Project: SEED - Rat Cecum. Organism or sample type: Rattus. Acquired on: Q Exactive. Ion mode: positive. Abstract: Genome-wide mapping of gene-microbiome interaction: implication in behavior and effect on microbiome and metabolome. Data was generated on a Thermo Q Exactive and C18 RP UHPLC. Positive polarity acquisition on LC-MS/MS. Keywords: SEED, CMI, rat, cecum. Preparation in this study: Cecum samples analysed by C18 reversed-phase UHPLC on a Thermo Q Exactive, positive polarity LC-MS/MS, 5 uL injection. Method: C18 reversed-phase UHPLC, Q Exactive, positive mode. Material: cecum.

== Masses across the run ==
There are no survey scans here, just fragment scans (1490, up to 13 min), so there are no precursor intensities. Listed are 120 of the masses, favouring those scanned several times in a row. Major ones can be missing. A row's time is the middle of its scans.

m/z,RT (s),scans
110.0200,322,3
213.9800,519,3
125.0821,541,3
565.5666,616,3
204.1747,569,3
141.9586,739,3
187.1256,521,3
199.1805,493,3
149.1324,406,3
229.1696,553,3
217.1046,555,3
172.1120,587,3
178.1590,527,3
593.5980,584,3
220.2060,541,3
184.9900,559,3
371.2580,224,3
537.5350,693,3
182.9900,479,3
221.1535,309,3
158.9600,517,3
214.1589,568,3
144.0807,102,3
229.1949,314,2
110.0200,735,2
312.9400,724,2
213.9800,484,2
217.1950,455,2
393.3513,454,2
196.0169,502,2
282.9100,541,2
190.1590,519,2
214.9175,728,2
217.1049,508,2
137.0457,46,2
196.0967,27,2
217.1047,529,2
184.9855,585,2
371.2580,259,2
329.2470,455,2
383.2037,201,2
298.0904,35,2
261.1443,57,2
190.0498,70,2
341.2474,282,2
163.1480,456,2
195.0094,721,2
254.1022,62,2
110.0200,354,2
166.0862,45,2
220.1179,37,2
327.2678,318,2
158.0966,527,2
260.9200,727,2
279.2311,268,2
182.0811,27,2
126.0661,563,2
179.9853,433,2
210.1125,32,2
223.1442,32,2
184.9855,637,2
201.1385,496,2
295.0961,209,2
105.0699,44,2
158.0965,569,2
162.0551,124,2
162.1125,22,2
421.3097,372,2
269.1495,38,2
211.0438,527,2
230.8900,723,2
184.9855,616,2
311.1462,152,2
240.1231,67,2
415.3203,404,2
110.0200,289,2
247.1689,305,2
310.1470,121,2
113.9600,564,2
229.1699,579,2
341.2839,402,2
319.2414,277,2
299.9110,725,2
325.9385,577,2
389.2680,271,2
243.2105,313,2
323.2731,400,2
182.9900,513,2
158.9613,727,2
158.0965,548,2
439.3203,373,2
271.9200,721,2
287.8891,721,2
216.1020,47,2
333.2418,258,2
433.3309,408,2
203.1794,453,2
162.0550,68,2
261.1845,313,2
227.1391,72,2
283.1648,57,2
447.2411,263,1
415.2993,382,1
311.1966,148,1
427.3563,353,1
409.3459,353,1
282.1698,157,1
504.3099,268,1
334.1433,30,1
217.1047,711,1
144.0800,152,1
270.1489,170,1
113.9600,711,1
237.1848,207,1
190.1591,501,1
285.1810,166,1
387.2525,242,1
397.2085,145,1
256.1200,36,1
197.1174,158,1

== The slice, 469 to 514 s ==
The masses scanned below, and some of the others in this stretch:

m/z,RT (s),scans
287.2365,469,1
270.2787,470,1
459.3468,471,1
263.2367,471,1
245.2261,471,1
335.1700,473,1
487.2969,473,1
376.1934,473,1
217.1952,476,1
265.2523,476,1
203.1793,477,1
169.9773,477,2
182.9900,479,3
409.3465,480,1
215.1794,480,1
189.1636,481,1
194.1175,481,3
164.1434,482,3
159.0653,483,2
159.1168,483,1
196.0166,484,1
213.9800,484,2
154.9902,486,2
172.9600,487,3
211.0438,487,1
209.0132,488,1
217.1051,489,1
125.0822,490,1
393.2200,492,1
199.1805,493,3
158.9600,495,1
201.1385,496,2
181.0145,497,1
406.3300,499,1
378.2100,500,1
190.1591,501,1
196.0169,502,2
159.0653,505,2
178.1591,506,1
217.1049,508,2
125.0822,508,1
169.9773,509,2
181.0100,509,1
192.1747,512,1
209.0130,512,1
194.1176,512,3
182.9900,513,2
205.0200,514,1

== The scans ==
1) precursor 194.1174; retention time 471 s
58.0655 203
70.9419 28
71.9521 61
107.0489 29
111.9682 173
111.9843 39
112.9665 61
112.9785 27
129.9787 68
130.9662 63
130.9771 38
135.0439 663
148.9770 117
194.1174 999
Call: Likely formula C11H16NO2 ([M]+, ion C11H16NO2+).
Candidates for C11H16NO2 [M]+, with the chance of each: (4-carboxyphenyl)methyl-trimethylazanium, C[N+](C)(C)Cc1ccc(C(=O)O)cc1 0.53 | none of these 0.47
Annotated peaks: 58.0655 C3H8N+ | 107.0489 C7H7O+ loss of C4H9NO | 135.0439 C8H7O2+ loss of C3H9N | 194.1174 C11H16NO2+ precursor

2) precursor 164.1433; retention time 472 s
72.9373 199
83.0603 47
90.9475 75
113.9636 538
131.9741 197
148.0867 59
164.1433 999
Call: Likely inorganic or metal-containing ion.

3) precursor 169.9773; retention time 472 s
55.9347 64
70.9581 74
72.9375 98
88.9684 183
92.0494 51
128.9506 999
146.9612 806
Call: Likely inorganic or metal-containing ion.

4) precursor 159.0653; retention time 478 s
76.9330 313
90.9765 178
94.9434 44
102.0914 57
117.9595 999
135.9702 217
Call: Likely inorganic or metal-containing ion.

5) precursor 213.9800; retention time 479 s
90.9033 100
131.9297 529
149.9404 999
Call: Likely inorganic or metal-containing ion.

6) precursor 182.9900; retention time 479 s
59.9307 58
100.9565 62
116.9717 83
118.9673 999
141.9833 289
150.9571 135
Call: Likely inorganic or metal-containing ion.

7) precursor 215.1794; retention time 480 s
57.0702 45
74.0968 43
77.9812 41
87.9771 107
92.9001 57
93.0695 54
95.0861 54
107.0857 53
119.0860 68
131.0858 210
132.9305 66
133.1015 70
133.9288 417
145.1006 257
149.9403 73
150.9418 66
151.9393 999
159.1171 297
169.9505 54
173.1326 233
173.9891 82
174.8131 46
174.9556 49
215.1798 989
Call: Ion formula C16H23+; adduct and structure open. A better scan would help confirm this.

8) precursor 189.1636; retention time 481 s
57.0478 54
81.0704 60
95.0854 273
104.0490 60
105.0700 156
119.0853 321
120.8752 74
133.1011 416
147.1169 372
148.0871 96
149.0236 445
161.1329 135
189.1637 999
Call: Ion formula C14H21+; adduct and structure open.
Annotated peaks: 81.0704 C6H9+ | 95.0854 C7H11+ loss of C7H10 | 105.0700 C8H9+ loss of C6H12 | 119.0853 C9H11+ loss of C5H10 | 133.1011 C10H13+ loss of C4H8 | 147.1169 C11H15+ loss of C3H6 | 161.1329 C12H17+ loss of C2H4 | 189.1637 C14H21+ precursor

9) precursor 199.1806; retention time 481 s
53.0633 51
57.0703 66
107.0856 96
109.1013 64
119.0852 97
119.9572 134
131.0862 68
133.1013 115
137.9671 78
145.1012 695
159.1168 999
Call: Ion formula probably C11H23N2O+. A better scan would help confirm this. Some main peaks are unassigned, so the spectrum may be mixed.

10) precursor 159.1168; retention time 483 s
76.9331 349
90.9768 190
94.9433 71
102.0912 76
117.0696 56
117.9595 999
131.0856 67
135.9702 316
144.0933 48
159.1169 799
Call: Ion formula C12H15+; adduct and structure open. May be an in-source fragment. Some main peaks are unassigned, so the spectrum may be mixed.

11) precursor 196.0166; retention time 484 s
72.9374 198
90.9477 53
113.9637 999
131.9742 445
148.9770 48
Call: Likely inorganic or metal-containing ion.

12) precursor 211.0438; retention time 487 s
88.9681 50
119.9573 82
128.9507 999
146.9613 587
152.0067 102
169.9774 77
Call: Likely inorganic or metal-containing ion.

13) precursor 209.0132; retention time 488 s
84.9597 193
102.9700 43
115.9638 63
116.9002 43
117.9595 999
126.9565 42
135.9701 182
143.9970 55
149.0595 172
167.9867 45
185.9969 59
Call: Likely inorganic or metal-containing ion.

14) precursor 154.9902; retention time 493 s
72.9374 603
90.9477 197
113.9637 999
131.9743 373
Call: Likely inorganic or metal-containing ion.

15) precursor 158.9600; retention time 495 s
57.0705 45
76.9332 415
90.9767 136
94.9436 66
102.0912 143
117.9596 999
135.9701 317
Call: Likely inorganic or metal-containing ion.

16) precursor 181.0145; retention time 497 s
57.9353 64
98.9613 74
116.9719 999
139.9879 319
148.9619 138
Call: Likely inorganic or metal-containing ion.

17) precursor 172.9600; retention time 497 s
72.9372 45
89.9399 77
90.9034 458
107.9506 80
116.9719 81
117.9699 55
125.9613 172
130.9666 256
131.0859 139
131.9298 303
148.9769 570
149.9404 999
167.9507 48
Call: Likely inorganic or metal-containing ion.

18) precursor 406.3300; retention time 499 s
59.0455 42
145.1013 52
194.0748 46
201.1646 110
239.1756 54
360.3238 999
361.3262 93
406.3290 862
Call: Ion formula probably C23H45NNaO3+. A better scan would help confirm this.
Candidates for C23H45NO3 [M+Na]+, with the chance of each: 11-(dodecanoylamino)undecanoic acid, CCCCCCCCCCCC(=O)NCCCCCCCCCCC(=O)O 0.05 | Serinolamide A, CCCCCCCCCCCCCC=CCCC(=O)N(C)C(CO)COC 0.03 | none of these 0.92
Annotated peaks: 145.1013 C11H13+ | 201.1646 C15H21+ | 360.3238 C22H43NNaO+ loss of CH2O2 | 406.3290 C23H45NNaO3+ precursor

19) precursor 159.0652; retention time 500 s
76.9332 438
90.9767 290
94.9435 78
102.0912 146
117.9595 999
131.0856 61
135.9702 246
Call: Likely inorganic or metal-containing ion.

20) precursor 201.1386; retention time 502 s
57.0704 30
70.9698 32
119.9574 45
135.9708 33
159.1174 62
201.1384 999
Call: Ion formula probably C13H17N2+.

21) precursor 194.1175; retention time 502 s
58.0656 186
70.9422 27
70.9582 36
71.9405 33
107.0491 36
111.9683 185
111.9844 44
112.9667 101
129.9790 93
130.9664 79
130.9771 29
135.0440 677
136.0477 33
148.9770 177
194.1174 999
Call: Likely formula C11H16NO2 ([M]+, ion C11H16NO2+).
Candidates for C11H16NO2 [M]+, with the chance of each: (4-carboxyphenyl)methyl-trimethylazanium, C[N+](C)(C)Cc1ccc(C(=O)O)cc1 0.53 | none of these 0.47
Annotated peaks: 58.0656 C3H8N+ | 107.0491 C7H7O+ loss of C4H9NO | 135.0440 C8H7O2+ loss of C3H9N | 194.1174 C11H16NO2+ precursor

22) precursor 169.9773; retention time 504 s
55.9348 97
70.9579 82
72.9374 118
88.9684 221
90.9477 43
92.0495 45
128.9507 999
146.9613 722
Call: Likely inorganic or metal-containing ion.

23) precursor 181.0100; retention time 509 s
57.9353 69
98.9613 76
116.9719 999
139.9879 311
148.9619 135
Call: Likely inorganic or metal-containing ion.

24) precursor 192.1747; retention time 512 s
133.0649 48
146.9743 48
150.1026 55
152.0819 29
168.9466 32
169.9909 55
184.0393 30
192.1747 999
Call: Ion formula C13H22N+; adduct and structure open. A better scan would help confirm this.

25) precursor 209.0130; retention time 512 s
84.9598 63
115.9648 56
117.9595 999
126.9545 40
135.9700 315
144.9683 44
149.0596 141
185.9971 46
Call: Likely inorganic or metal-containing ion.

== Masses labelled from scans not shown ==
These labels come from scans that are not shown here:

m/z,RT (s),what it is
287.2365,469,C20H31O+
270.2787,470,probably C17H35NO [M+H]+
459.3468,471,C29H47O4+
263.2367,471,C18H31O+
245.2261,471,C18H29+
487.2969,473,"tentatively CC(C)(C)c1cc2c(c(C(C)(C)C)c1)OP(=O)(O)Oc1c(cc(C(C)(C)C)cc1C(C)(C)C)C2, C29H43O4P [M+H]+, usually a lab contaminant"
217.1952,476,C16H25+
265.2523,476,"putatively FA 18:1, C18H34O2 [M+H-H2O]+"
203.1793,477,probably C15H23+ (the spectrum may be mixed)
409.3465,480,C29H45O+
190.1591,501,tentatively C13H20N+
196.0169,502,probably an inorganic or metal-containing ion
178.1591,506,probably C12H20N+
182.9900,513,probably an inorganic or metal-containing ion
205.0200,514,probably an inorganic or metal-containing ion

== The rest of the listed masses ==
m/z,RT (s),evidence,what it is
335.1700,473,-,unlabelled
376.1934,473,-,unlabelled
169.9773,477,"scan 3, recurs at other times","probably an inorganic or metal-containing ion (perhaps background, or a peak's tail)"
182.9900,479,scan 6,probably an inorganic or metal-containing ion
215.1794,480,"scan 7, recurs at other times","probably C16H23+ (perhaps background, or a peak's tail)"
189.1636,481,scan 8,C14H21+
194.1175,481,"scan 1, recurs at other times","probably C11H16NO2 [M]+ (perhaps background, or a peak's tail)"
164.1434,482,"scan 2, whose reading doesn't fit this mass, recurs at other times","unlabelled (perhaps background, or a peak's tail)"
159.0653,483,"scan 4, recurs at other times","probably an inorganic or metal-containing ion (perhaps background, or a peak's tail)"
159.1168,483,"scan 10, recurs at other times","probably C12H15+ (the spectrum may be mixed) (perhaps background, or a peak's tail)"
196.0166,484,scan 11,probably an inorganic or metal-containing ion
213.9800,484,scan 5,probably an inorganic or metal-containing ion
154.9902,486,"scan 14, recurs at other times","probably an inorganic or metal-containing ion (perhaps background, or a peak's tail)"
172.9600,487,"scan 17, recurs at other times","probably an inorganic or metal-containing ion (perhaps background, or a peak's tail)"
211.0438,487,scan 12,probably an inorganic or metal-containing ion
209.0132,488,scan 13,probably an inorganic or metal-containing ion
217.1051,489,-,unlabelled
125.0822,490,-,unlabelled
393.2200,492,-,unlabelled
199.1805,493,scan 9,tentatively C11H23N2O+ (the spectrum may be mixed)
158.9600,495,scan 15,probably an inorganic or metal-containing ion
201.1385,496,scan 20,tentatively C13H17N2+
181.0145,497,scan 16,probably an inorganic or metal-containing ion
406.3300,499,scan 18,tentatively C23H45NNaO3+
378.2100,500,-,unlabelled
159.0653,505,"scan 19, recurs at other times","probably an inorganic or metal-containing ion (perhaps background, or a peak's tail)"
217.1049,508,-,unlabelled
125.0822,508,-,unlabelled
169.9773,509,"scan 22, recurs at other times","probably an inorganic or metal-containing ion (perhaps background, or a peak's tail)"
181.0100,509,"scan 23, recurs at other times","probably an inorganic or metal-containing ion (perhaps background, or a peak's tail)"
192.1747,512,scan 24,probably C13H22N+
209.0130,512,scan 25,probably an inorganic or metal-containing ion
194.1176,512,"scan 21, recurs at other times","probably C11H16NO2 [M]+ (perhaps background, or a peak's tail)"